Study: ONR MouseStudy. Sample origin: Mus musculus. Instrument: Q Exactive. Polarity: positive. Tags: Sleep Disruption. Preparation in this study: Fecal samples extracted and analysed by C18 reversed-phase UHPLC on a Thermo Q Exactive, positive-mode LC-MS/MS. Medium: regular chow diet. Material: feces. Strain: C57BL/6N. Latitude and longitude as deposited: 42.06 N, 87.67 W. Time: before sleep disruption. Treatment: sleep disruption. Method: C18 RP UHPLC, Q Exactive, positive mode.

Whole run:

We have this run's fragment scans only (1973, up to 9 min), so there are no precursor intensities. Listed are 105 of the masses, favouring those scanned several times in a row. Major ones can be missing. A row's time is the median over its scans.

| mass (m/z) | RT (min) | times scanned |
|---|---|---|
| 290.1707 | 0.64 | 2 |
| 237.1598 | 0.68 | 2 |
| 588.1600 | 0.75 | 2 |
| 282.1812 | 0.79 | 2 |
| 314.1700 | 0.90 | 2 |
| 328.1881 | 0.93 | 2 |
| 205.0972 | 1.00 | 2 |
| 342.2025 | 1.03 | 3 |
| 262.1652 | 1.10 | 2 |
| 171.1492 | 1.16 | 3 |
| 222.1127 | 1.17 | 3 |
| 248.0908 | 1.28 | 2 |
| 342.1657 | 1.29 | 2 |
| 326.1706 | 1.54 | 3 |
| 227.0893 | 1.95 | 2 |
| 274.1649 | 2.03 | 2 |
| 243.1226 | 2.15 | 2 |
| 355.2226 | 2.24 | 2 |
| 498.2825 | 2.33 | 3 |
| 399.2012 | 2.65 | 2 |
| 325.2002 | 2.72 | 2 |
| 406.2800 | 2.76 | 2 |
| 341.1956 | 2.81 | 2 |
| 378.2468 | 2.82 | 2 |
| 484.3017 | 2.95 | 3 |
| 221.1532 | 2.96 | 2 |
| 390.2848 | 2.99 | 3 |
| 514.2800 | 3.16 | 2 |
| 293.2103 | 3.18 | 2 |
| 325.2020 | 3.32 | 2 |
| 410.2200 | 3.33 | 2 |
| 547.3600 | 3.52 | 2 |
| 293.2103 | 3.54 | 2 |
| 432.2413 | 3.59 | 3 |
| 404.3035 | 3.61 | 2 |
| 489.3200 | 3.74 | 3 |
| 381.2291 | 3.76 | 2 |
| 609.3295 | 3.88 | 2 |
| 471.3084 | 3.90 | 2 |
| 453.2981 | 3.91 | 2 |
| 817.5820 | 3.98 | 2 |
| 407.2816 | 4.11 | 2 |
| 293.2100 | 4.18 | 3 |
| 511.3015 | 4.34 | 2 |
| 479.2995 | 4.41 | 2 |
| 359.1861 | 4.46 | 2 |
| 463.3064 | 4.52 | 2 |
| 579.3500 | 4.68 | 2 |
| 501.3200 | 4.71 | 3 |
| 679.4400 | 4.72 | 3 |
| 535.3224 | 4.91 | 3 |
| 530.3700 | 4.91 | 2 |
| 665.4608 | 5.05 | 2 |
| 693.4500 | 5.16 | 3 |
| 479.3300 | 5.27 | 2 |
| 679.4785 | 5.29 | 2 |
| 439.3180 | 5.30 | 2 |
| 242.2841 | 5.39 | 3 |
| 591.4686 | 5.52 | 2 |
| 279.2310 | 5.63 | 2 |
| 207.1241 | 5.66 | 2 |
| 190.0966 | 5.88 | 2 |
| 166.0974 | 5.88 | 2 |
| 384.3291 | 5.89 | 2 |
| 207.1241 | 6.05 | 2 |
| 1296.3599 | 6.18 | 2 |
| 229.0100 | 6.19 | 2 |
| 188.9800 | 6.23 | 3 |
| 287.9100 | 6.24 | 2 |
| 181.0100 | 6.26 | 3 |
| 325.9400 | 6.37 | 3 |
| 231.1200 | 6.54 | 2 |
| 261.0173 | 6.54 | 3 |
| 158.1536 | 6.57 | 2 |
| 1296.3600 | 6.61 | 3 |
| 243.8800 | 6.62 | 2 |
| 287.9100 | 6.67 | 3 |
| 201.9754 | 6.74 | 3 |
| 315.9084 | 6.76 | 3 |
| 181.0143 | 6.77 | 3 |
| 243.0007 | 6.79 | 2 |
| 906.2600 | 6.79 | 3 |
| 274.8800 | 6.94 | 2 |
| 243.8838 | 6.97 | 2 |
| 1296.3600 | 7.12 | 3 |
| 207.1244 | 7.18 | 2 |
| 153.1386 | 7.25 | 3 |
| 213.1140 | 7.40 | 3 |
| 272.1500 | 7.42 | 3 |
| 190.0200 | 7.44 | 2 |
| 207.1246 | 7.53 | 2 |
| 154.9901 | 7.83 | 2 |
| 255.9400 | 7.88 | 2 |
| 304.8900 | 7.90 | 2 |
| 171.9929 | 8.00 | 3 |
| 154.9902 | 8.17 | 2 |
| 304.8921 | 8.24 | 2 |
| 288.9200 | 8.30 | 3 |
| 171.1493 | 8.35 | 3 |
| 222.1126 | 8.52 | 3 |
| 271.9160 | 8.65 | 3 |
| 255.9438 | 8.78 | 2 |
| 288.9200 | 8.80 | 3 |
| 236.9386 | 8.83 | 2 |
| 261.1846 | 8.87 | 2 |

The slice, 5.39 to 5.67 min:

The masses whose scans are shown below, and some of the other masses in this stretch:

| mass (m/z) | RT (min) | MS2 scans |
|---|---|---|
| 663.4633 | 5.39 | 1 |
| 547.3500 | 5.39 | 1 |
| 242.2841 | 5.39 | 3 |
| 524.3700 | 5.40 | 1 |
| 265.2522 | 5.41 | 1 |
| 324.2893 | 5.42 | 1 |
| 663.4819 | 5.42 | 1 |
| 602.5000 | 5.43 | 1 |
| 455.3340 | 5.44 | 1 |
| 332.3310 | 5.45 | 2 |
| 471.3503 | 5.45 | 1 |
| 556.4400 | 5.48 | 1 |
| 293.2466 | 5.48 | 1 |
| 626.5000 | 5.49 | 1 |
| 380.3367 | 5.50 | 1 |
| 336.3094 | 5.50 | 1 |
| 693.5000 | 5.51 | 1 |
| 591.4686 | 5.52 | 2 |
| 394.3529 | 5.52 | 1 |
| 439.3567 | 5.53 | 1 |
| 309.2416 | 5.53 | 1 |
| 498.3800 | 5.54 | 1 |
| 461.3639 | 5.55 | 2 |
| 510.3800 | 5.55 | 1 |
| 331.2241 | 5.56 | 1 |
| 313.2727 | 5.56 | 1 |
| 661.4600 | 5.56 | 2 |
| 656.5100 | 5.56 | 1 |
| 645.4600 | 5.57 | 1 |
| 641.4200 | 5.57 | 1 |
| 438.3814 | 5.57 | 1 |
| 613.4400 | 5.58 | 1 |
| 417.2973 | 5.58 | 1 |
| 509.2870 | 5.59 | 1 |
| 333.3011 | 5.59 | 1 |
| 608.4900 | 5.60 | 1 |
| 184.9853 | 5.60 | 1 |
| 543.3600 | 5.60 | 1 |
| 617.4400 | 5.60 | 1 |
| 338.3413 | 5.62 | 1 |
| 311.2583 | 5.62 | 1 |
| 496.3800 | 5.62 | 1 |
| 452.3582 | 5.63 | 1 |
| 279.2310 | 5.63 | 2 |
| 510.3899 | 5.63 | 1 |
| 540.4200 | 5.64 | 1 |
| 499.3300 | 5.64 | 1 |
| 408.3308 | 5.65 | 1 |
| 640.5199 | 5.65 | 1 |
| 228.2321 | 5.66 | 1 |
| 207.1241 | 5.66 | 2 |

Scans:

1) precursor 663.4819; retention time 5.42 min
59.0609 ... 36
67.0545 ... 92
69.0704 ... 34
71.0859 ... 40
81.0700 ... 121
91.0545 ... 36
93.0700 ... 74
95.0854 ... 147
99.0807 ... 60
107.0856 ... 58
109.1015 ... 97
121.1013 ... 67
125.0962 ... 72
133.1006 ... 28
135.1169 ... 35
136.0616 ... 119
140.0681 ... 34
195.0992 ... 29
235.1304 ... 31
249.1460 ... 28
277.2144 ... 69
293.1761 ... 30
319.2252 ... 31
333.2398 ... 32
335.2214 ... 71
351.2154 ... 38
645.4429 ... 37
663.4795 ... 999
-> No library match. Formula: undetermined. Fragments with one fitting formula: 135.1169 C10H15+, 109.1015 C8H13+, 107.0856 C8H11+, 95.0854 C7H11+, 93.0700 C7H9+, 91.0545 C7H7+, 81.0700 C6H9+, 71.0859 C5H11+, 69.0704 C5H9+, 67.0545 C5H7+, 59.0609 C2H7N2+. Often a marker: 91.0545 (benzyl or tropylium); isomers are possible.

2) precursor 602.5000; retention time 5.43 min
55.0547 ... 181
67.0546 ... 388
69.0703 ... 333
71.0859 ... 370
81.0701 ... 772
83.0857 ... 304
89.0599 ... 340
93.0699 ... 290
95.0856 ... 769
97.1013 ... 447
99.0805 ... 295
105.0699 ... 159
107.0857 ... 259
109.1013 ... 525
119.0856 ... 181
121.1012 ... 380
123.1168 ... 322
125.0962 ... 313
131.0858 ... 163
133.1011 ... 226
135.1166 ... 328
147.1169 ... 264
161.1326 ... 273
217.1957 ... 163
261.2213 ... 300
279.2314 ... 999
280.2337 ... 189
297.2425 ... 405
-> Likely formula C34H64O7 ([M+NH4]+, ion C34H68NO7+).
Peak assignments:
m/z 55.0547 C4H7+
m/z 67.0546 C5H7+
m/z 69.0703 C5H9+
m/z 71.0859 C5H11+
m/z 81.0701 C6H9+
m/z 83.0857 C6H11+
m/z 93.0699 C7H9+
m/z 95.0856 C7H11+
m/z 97.1013 C7H13+
m/z 99.0805 C6H11O+
m/z 105.0699 C8H9+
m/z 107.0857 C8H11+
m/z 109.1013 C8H13+
m/z 119.0856 C9H11+
m/z 123.1168 C9H15+
m/z 125.0962 C8H13O+
m/z 131.0858 C10H11+
m/z 135.1166 C10H15+
m/z 147.1169 C11H15+
m/z 161.1326 C12H17+
m/z 217.1957 C16H25+
m/z 261.2213 C18H29O+
m/z 279.2314 C18H31O2+
m/z 297.2425 C18H33O3+

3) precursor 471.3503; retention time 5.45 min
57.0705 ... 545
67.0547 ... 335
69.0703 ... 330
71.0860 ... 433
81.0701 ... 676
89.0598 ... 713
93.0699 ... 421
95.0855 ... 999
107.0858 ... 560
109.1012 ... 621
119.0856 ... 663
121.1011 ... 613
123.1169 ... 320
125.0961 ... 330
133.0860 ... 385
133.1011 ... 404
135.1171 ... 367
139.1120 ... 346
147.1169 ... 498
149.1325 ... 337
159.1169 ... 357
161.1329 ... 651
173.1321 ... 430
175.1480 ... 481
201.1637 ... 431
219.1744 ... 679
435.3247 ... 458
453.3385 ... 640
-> Likely formula C30H46O4 ([M+H]+, ion C30H47O4+). Class: Prenol lipids.
Peak assignments:
m/z 57.0705 C4H9+
m/z 67.0547 C5H7+
m/z 69.0703 C5H9+
m/z 71.0860 C5H11+
m/z 81.0701 C6H9+
m/z 93.0699 C7H9+
m/z 95.0855 C7H11+
m/z 107.0858 C8H11+
m/z 109.1012 C8H13+
m/z 119.0856 C9H11+
m/z 123.1169 C9H15+
m/z 125.0961 C8H13O+
m/z 135.1171 C10H15+
m/z 139.1120 C9H15O+
m/z 147.1169 C11H15+
m/z 149.1325 C11H17+
m/z 159.1169 C12H15+
m/z 161.1329 C12H17+
m/z 173.1321 C13H17+
m/z 175.1480 C13H19+
m/z 201.1637 C15H21+
m/z 219.1744 C15H23O+
m/z 435.3247 C30H43O2+ loss of 2 H2O
m/z 453.3385 C30H45O3+ loss of H2O

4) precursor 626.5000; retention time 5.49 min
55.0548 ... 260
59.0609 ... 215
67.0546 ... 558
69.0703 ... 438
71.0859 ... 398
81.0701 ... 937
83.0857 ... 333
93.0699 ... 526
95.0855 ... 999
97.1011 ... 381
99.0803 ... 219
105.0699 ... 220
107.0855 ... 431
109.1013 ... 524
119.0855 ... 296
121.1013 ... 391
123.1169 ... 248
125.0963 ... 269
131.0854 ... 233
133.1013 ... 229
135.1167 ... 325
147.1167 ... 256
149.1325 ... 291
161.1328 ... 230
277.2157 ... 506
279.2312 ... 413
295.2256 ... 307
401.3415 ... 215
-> Likely formula C36H64O7 ([M+NH4]+, ion C36H68NO7+).
Peak assignments:
m/z 55.0548 C4H7+
m/z 67.0546 C5H7+
m/z 69.0703 C5H9+
m/z 71.0859 C5H11+
m/z 81.0701 C6H9+
m/z 83.0857 C6H11+
m/z 93.0699 C7H9+
m/z 95.0855 C7H11+
m/z 97.1011 C7H13+
m/z 99.0803 C6H11O+
m/z 105.0699 C8H9+
m/z 107.0855 C8H11+
m/z 109.1013 C8H13+
m/z 119.0855 C9H11+
m/z 123.1169 C9H15+
m/z 125.0963 C8H13O+
m/z 131.0854 C10H11+
m/z 135.1167 C10H15+
m/z 147.1167 C11H15+
m/z 149.1325 C11H17+
m/z 161.1328 C12H17+
m/z 277.2157 C18H29O2+
m/z 279.2312 C18H31O2+
m/z 295.2256 C18H31O3+

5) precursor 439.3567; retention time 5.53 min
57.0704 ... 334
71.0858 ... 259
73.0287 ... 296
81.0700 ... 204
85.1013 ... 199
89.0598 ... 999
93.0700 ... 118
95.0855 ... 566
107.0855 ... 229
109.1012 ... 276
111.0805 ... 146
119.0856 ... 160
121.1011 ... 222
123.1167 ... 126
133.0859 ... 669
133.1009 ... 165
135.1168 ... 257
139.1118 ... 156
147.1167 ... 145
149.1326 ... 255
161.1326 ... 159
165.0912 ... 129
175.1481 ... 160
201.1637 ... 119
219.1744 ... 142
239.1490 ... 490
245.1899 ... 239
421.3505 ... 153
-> Ion formula C30H47O2+; adduct and structure open.
Peak assignments:
m/z 57.0704 C4H9+
m/z 71.0858 C5H11+
m/z 73.0287 C3H5O2+
m/z 81.0700 C6H9+
m/z 85.1013 C6H13+
m/z 93.0700 C7H9+
m/z 95.0855 C7H11+
m/z 107.0855 C8H11+
m/z 109.1012 C8H13+
m/z 111.0805 C7H11O+
m/z 119.0856 C9H11+
m/z 123.1167 C9H15+
m/z 135.1168 C10H15+
m/z 139.1118 C9H15O+
m/z 147.1167 C11H15+
m/z 149.1326 C11H17+
m/z 161.1326 C12H17+
m/z 165.0912 C10H13O2+
m/z 175.1481 C13H19+
m/z 201.1637 C15H21+
m/z 219.1744 C15H23O+
m/z 245.1899 C17H25O+ loss of C13H22O

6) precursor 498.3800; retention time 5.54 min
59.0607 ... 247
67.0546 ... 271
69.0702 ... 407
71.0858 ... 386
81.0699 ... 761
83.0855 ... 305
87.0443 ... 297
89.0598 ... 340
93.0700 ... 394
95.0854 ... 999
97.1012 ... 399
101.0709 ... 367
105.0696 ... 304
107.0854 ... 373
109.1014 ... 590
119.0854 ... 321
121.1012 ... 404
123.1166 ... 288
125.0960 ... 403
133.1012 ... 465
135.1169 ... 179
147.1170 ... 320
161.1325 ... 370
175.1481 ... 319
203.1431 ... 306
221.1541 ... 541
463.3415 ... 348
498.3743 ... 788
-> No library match. Ranked ion formulas (unconfirmed): C28H52NO6+ 0.35. Losses from the precursor: H2O + NH3 to 463.3415. Fragments with one fitting formula: 161.1325 C12H17+, 147.1170 C11H15+, 135.1169 C10H15+, 123.1166 C9H15+, 119.0854 C9H11+, 109.1014 C8H13+, 107.0854 C8H11+, 105.0696 C8H9+, 101.0709 C4H9N2O+, 97.1012 C7H13+, 95.0854 C7H11+, 93.0700 C7H9+, 89.0598 C4H9O2+, 87.0443 C4H7O2+, 83.0855 C6H11+, 81.0699 C6H9+, 71.0858 C5H11+, 69.0702 C5H9+, 67.0546 C5H7+, 59.0607 C2H7N2+. Often a marker: 89.0598 (polyethylene glycol unit); isomers are possible.

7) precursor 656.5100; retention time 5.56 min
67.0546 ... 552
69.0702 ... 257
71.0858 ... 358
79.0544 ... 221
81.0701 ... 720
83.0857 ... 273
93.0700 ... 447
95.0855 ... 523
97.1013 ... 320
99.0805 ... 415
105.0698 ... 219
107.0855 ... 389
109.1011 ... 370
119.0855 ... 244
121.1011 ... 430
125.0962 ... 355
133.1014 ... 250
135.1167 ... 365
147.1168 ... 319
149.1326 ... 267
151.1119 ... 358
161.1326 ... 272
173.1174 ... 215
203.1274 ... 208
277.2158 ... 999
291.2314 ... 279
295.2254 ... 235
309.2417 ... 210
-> Likely formula C37H66O8 ([M+NH4]+, ion C37H70NO8+).
Peak assignments:
m/z 67.0546 C5H7+
m/z 69.0702 C5H9+
m/z 71.0858 C5H11+
m/z 79.0544 C6H7+
m/z 81.0701 C6H9+
m/z 83.0857 C6H11+
m/z 93.0700 C7H9+
m/z 95.0855 C7H11+
m/z 97.1013 C7H13+
m/z 99.0805 C6H11O+
m/z 105.0698 C8H9+
m/z 107.0855 C8H11+
m/z 109.1011 C8H13+
m/z 119.0855 C9H11+
m/z 125.0962 C8H13O+
m/z 135.1167 C10H15+
m/z 147.1168 C11H15+
m/z 149.1326 C11H17+
m/z 151.1119 C10H15O+
m/z 161.1326 C12H17+
m/z 173.1174 C9H17O3+
m/z 203.1274 C10H19O4+
m/z 277.2158 C18H29O2+
m/z 291.2314 C19H31O2+
m/z 295.2254 C18H31O3+
m/z 309.2417 C19H33O3+

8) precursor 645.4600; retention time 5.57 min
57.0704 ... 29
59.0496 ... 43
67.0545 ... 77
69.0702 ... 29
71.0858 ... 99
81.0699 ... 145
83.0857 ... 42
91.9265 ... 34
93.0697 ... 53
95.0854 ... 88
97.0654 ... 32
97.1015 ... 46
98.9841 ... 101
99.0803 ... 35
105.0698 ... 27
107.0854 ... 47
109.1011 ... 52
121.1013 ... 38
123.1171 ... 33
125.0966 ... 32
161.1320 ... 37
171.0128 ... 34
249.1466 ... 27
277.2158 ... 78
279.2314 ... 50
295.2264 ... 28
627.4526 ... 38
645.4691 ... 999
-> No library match. Ranked ion formulas (unconfirmed): C34H66N2O7P+ 0.37. Losses from the precursor: H2O to 627.4526. Fragments with one fitting formula: 161.1320 C12H17+, 125.0966 C8H13O+, 123.1171 C9H15+, 109.1011 C8H13+, 107.0854 C8H11+, 105.0698 C8H9+, 97.1015 C7H13+, 97.0654 C6H9O+, 95.0854 C7H11+, 93.0697 C7H9+, 83.0857 C6H11+, 81.0699 C6H9+, 71.0858 C5H11+, 69.0702 C5H9+, 67.0545 C5H7+, 59.0496 C3H7O+, 57.0704 C4H9+.

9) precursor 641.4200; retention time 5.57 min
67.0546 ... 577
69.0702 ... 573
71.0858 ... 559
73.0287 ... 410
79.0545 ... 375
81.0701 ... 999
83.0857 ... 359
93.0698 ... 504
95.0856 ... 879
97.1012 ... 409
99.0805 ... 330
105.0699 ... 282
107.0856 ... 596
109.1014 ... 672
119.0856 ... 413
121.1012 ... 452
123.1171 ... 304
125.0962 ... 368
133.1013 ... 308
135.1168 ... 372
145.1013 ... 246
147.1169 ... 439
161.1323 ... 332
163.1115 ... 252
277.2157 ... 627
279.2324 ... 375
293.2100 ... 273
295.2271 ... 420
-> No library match. Formula: undetermined. Fragments with one fitting formula: 161.1323 C12H17+, 147.1169 C11H15+, 145.1013 C11H13+, 135.1168 C10H15+, 123.1171 C9H15+, 119.0856 C9H11+, 109.1014 C8H13+, 107.0856 C8H11+, 105.0699 C8H9+, 97.1012 C7H13+, 95.0856 C7H11+, 93.0698 C7H9+, 83.0857 C6H11+, 81.0701 C6H9+, 79.0545 C6H7+, 73.0287 C3H5O2+, 71.0858 C5H11+, 69.0702 C5H9+, 67.0546 C5H7+.

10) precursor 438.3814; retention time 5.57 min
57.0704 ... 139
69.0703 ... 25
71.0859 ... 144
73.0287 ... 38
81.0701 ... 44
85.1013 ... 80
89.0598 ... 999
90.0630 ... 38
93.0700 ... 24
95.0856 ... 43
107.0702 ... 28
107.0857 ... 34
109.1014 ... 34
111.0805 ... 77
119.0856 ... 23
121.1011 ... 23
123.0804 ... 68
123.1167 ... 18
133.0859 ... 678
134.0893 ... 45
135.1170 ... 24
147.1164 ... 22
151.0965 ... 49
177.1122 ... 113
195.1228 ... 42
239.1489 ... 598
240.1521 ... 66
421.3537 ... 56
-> Likely formula C23H48O6 ([M+NH4]+, ion C23H52NO6+).
Peak assignments:
m/z 57.0704 C4H9+
m/z 71.0859 C5H11+
m/z 81.0701 C6H9+
m/z 85.1013 C6H13+
m/z 95.0856 C7H11+
m/z 111.0805 C7H11O+
m/z 123.0804 C8H11O+
m/z 151.0965 C6H15O4+
m/z 195.1228 C8H19O5+
m/z 239.1489 C10H23O6+ loss of C13H29N
m/z 421.3537 C23H49O6+ loss of NH3
Chance of each structure for C23H48O6 [M+NH4]+:
2-[2-[2-[2-(2-tridecoxyethoxy)ethoxy]ethoxy]ethoxy]ethanol, CCCCCCCCCCCCCOCCOCCOCCOCCOCCO (0.13)
CCCCCCCCCCCC(C)OCCOCCOCCOCCOCCO (in silico) (0.08)
CCCCCCCC(CCCCC)OCCOCCOCCOCCOCCO (0.03)
something else (0.76)

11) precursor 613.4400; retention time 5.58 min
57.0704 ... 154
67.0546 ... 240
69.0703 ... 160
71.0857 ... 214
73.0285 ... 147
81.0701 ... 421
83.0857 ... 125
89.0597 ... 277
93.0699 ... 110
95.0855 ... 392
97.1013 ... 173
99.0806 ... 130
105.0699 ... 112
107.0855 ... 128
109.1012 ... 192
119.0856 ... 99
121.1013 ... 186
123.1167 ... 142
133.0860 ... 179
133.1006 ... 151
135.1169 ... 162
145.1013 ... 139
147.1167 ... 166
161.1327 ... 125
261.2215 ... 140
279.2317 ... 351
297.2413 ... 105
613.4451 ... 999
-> Likely formula C36H62O6 ([M+Na]+, ion C36H62NaO6+).
Peak assignments:
m/z 57.0704 C4H9+
m/z 67.0546 C5H7+
m/z 69.0703 C5H9+
m/z 71.0857 C5H11+
m/z 73.0285 C3H5O2+
m/z 81.0701 C6H9+
m/z 83.0857 C6H11+
m/z 93.0699 C7H9+
m/z 95.0855 C7H11+
m/z 97.1013 C7H13+
m/z 99.0806 C6H11O+
m/z 105.0699 C8H9+
m/z 107.0855 C8H11+
m/z 109.1012 C8H13+
m/z 119.0856 C9H11+
m/z 123.1167 C9H15+
m/z 135.1169 C10H15+
m/z 145.1013 C11H13+
m/z 147.1167 C11H15+
m/z 161.1327 C12H17+
m/z 261.2215 C18H29O+
m/z 279.2317 C18H31O2+
m/z 613.4451 C36H62NaO6+ (precursor)

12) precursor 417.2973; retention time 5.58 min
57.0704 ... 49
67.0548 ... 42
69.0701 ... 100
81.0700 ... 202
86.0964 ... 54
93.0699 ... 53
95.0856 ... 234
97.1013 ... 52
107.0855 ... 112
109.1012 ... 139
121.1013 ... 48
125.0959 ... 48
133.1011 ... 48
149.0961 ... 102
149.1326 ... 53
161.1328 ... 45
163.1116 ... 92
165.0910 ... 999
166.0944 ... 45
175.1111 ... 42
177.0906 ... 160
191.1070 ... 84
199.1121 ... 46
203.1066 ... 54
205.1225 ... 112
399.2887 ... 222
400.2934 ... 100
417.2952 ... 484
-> Likely formula C26H40O4 ([M+H]+, ion C26H41O4+).
Peak assignments:
m/z 57.0704 C4H9+
m/z 67.0548 C5H7+
m/z 69.0701 C5H9+
m/z 81.0700 C6H9+
m/z 93.0699 C7H9+
m/z 95.0856 C7H11+
m/z 97.1013 C7H13+
m/z 107.0855 C8H11+
m/z 109.1012 C8H13+
m/z 125.0959 C8H13O+
m/z 149.0961 C10H13O+
m/z 149.1326 C11H17+
m/z 161.1328 C12H17+
m/z 163.1116 C11H15O+
m/z 165.0910 C10H13O2+
m/z 175.1111 C12H15O+
m/z 177.0906 C11H13O2+
m/z 191.1070 C12H15O2+
m/z 199.1121 C14H15O+
m/z 203.1066 C13H15O2+
m/z 205.1225 C13H17O2+
m/z 399.2887 C26H39O3+ loss of H2O
m/z 417.2952 C26H41O4+ (precursor)
Chance of each structure for C26H40O4 [M+H]+:
CC(=CCCCCC(C)C(=O)O)CCCC1(C)CCc2c(C)c(O)c(C)c(C)c2O1 (0.08)
CC(=CCCC(C)CCCC1(C)CCc2c(C)c(O)c(C)c(C)c2O1)CCC(=O)O (in silico) (0.05)
something else (0.87)

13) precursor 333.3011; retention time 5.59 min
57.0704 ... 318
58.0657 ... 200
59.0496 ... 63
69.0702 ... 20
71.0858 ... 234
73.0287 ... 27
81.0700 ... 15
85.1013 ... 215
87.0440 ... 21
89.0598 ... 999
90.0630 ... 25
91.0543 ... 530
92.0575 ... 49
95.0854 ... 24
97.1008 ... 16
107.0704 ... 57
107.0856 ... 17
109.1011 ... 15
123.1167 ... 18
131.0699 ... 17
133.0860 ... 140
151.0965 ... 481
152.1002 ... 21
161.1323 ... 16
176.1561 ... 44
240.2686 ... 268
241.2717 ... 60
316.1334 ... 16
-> Tentatively 2-[2-(2-tridecoxyethoxy)ethoxy]ethanol, CCCCCCCCCCCCCOCCOCCOCCO or a related isomer (C19H40O4, [M+H]+).
Peak assignments:
m/z 57.0704 C4H9+
m/z 59.0496 C3H7O+
m/z 71.0858 C5H11+
m/z 85.1013 C6H13+
m/z 91.0543 C7H7+
m/z 107.0704 C4H11O3+
m/z 151.0965 C6H15O4+ loss of C13H26

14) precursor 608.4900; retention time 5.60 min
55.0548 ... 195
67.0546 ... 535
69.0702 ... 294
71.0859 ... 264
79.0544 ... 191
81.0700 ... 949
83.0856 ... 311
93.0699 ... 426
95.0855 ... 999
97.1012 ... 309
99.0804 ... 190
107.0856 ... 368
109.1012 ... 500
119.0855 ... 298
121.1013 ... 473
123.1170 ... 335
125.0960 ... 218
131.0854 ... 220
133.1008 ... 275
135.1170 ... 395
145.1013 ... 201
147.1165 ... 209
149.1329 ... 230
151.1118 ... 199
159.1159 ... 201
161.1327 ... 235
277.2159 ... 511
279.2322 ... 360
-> Best ion formula, uncertain: C36H66NO6+. Another ion of the same compound would help confirm this.
Peak assignments:
m/z 55.0548 C4H7+
m/z 67.0546 C5H7+
m/z 69.0702 C5H9+
m/z 71.0859 C5H11+
m/z 79.0544 C6H7+
m/z 81.0700 C6H9+
m/z 83.0856 C6H11+
m/z 93.0699 C7H9+
m/z 95.0855 C7H11+
m/z 97.1012 C7H13+
m/z 99.0804 C6H11O+
m/z 107.0856 C8H11+
m/z 109.1012 C8H13+
m/z 119.0855 C9H11+
m/z 123.1170 C9H15+
m/z 125.0960 C8H13O+
m/z 131.0854 C10H11+
m/z 135.1170 C10H15+
m/z 145.1013 C11H13+
m/z 147.1165 C11H15+
m/z 149.1329 C11H17+
m/z 151.1118 C10H15O+
m/z 159.1159 C12H15+
m/z 161.1327 C12H17+
m/z 277.2159 C18H29O2+
m/z 279.2322 C18H31O2+

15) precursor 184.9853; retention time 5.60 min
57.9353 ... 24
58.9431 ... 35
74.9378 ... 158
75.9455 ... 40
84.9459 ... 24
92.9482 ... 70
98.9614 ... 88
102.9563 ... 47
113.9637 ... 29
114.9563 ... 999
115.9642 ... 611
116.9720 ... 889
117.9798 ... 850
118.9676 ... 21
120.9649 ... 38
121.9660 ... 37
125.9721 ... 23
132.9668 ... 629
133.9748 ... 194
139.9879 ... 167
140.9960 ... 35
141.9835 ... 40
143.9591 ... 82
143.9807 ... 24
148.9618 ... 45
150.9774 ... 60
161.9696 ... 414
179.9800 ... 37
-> Reads as inorganic or metal-containing ion.

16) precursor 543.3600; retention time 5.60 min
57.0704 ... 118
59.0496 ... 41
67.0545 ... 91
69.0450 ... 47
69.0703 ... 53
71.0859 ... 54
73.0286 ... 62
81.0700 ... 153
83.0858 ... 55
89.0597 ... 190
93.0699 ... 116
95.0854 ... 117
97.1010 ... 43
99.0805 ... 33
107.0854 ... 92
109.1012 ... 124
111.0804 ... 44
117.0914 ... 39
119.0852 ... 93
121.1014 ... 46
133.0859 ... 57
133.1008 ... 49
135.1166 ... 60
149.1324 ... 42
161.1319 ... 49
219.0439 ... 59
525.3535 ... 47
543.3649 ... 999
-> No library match. Formula: undetermined. Fragments with one fitting formula: 161.1319 C12H17+, 149.1324 C11H17+, 135.1166 C10H15+, 119.0852 C9H11+, 117.0914 C6H13O2+, 109.1012 C8H13+, 107.0854 C8H11+, 97.1010 C7H13+, 95.0854 C7H11+, 93.0699 C7H9+, 89.0597 C4H9O2+, 83.0858 C6H11+, 81.0700 C6H9+, 73.0286 C3H5O2+, 71.0859 C5H11+, 69.0703 C5H9+, 69.0450 C3H5N2+, 67.0545 C5H7+, 59.0496 C3H7O+, 57.0704 C4H9+. Often a marker: 89.0597 (polyethylene glycol unit); isomers are possible.

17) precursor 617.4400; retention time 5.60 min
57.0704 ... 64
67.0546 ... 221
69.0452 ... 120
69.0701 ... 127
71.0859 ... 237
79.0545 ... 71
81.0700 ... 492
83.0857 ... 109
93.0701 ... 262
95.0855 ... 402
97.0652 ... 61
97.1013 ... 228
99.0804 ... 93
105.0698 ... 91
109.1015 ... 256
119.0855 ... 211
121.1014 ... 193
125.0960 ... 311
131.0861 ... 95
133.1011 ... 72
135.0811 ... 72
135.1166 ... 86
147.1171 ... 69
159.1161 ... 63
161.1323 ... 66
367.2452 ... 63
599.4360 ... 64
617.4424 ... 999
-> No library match. Ranked ion formulas (unconfirmed): C37H61O7+ 0.56. Top candidate: [M+H]+ of C37H60O7. Under C37H61O7+: fragments: 161.1323 C12H17+, 159.1161 C12H15+, 147.1171 C11H15+, 135.1166 C10H15+, 135.0811 C9H11O+, 131.0861 C10H11+, 125.0960 C8H13O+, 119.0855 C9H11+, 109.1015 C8H13+, 105.0698 C8H9+, 99.0804 C6H11O+, 97.1013 C7H13+, 97.0652 C6H9O+, 95.0855 C7H11+, 93.0701 C7H9+, 83.0857 C6H11+, 81.0700 C6H9+, 79.0545 C6H7+, 71.0859 C5H11+, 69.0701 C5H9+, 67.0546 C5H7+, 57.0704 C4H9+.

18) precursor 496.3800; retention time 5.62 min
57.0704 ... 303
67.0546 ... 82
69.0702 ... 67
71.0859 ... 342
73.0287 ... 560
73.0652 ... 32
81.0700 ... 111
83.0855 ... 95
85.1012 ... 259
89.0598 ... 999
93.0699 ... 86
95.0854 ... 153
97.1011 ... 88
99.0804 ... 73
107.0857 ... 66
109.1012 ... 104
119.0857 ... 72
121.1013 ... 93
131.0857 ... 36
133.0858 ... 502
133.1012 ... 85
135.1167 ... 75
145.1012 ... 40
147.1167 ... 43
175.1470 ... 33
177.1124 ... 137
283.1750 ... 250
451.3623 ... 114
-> Likely formula C25H50O8 ([M+NH4]+, ion C25H54NO8+). Class: Carboxylic acids and derivatives.
Peak assignments:
m/z 57.0704 C4H9+
m/z 67.0546 C5H7+
m/z 69.0702 C5H9+
m/z 71.0859 C5H11+
m/z 73.0287 C3H5O2+
m/z 81.0700 C6H9+
m/z 83.0855 C6H11+
m/z 85.1012 C6H13+
m/z 89.0598 C4H9O2+
m/z 93.0699 C7H9+
m/z 95.0854 C7H11+
m/z 97.1011 C7H13+
m/z 99.0804 C6H11O+
m/z 107.0857 C8H11+
m/z 109.1012 C8H13+
m/z 119.0857 C9H11+
m/z 135.1167 C10H15+
m/z 145.1012 C11H13+
m/z 147.1167 C11H15+
m/z 177.1124 C8H17O4+
m/z 283.1750 C12H27O7+
m/z 451.3623 C24H51O7+ loss of CH3NO
Chance of each structure for C25H50O8 [M+NH4]+:
CCCCCCCCCCCCOCCOCCOCCOCCOCCOCCOC=O (in silico) (0.18)
something else (0.82)

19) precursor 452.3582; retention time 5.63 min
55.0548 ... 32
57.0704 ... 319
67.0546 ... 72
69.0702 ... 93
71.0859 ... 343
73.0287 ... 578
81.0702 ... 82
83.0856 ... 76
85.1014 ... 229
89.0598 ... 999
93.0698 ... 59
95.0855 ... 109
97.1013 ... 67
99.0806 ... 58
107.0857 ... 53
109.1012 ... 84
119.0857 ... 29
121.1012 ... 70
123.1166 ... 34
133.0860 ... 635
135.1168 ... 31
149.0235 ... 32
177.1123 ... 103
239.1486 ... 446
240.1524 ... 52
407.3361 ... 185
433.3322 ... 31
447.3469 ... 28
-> Likely formula C23H46O7 ([M+NH4]+, ion C23H50NO7+).
Peak assignments:
m/z 57.0704 C4H9+
m/z 67.0546 C5H7+
m/z 69.0702 C5H9+
m/z 71.0859 C5H11+
m/z 73.0287 C3H5O2+
m/z 81.0702 C6H9+
m/z 83.0856 C6H11+
m/z 85.1014 C6H13+
m/z 89.0598 C4H9O2+
m/z 93.0698 C7H9+
m/z 95.0855 C7H11+
m/z 97.1013 C7H13+
m/z 99.0806 C6H11O+
m/z 107.0857 C8H11+
m/z 109.1012 C8H13+
m/z 177.1123 C8H17O4+
m/z 239.1486 C10H23O6+
m/z 407.3361 C22H47O6+ loss of CH3NO
Chance of each structure for C23H46O7 [M+NH4]+:
CCCCCCCCCCCCOCCOCCOCCOCCOCCOC=O (in silico) (0.09)
C=CCCCCCCCCCOCCOCCOCCOCCOCCOCCO (0.07)
something else (0.84)

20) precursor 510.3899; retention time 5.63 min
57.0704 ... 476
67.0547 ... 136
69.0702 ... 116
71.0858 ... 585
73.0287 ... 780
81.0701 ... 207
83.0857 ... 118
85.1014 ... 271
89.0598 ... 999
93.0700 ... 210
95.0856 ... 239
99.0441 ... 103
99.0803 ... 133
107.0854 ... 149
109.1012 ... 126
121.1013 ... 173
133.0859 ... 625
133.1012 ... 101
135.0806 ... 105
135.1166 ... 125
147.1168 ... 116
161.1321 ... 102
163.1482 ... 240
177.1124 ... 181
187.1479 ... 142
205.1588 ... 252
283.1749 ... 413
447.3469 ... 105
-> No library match. Ranked ion formulas (unconfirmed): C26H57NO6P+ 0.35. Fragments with one fitting formula: 163.1482 C12H19+, 161.1321 C12H17+, 147.1168 C11H15+, 135.1166 C10H15+, 109.1012 C8H13+, 107.0854 C8H11+, 95.0856 C7H11+, 93.0700 C7H9+, 89.0598 C4H9O2+, 85.1014 C6H13+, 83.0857 C6H11+, 81.0701 C6H9+, 73.0287 C3H5O2+, 71.0858 C5H11+, 69.0702 C5H9+, 67.0547 C5H7+, 57.0704 C4H9+. Often a marker: 89.0598 (polyethylene glycol unit); isomers are possible.

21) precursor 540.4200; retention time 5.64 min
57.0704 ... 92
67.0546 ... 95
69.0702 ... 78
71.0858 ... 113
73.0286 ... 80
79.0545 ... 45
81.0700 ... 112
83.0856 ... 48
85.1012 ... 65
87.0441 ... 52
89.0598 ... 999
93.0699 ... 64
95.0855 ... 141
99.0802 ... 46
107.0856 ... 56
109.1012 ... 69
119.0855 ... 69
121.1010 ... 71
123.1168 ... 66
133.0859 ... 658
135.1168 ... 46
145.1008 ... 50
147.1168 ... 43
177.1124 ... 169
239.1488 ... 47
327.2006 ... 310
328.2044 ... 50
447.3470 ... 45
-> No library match. Formula: undetermined. Fragments with one fitting formula: 145.1008 C11H13+, 123.1168 C9H15+, 119.0855 C9H11+, 109.1012 C8H13+, 107.0856 C8H11+, 95.0855 C7H11+, 93.0699 C7H9+, 89.0598 C4H9O2+, 87.0441 C4H7O2+, 85.1012 C6H13+, 81.0700 C6H9+, 73.0286 C3H5O2+, 71.0858 C5H11+, 69.0702 C5H9+, 67.0546 C5H7+, 57.0704 C4H9+. Often a marker: 89.0598 (polyethylene glycol unit); isomers are possible.

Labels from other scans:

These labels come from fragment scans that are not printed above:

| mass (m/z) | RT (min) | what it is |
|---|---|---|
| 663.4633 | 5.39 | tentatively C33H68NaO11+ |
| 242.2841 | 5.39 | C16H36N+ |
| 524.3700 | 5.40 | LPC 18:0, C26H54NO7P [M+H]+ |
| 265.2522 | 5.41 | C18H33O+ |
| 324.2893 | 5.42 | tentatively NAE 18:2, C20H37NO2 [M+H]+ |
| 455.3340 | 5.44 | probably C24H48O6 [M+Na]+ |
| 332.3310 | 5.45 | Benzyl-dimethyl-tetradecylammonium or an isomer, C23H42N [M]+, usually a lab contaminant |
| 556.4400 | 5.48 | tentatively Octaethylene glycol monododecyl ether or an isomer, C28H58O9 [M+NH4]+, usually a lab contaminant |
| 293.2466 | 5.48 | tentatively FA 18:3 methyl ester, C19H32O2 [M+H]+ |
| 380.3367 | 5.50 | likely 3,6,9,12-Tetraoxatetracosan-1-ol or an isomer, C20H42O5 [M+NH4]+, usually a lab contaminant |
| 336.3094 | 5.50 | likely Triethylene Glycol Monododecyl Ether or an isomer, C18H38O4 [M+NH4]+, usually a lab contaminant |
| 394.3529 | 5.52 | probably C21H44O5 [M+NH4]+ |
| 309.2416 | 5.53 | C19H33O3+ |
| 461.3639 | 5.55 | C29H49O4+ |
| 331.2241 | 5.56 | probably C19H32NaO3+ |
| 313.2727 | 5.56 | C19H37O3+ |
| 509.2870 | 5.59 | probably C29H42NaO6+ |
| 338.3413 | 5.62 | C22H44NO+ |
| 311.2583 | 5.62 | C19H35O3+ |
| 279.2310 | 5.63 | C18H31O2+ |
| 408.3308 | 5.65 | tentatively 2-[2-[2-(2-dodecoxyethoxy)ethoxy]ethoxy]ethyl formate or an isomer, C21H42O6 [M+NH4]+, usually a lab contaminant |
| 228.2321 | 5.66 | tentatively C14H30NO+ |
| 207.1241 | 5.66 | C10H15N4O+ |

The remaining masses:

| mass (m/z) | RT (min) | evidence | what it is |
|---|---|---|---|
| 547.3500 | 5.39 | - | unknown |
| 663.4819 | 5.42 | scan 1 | unknown |
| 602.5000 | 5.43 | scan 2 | probably C34H64O7 [M+NH4]+ |
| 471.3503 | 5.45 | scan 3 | probably C30H46O4 [M+H]+ |
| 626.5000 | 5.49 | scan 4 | probably C36H64O7 [M+NH4]+ |
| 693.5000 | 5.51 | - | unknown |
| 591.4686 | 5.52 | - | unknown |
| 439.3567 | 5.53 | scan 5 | C30H47O2+ |
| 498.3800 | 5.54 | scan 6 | unknown |
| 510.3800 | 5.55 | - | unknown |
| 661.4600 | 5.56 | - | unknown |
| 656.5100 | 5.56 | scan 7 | probably C37H66O8 [M+NH4]+ |
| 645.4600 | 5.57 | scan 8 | unknown |
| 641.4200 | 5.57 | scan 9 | unknown |
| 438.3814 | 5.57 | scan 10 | probably C23H48O6 [M+NH4]+ |
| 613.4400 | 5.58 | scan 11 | probably C36H62O6 [M+Na]+ |
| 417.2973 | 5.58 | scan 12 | probably C26H40O4 [M+H]+ |
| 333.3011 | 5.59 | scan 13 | tentatively 2-[2-(2-tridecoxyethoxy)ethoxy]ethanol or an isomer, C19H40O4 [M+H]+, usually a lab contaminant |
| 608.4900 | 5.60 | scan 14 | tentatively C36H66NO6+ |
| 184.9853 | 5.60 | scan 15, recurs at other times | probably an inorganic or metal-containing ion (perhaps background, or a peak's tail) |
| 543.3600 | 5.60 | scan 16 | unknown |
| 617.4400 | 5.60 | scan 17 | unknown |
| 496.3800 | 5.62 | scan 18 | probably C25H50O8 [M+NH4]+ |
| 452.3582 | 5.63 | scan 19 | probably C23H46O7 [M+NH4]+ |
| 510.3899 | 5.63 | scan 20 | unknown |
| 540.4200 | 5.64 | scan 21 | unknown |
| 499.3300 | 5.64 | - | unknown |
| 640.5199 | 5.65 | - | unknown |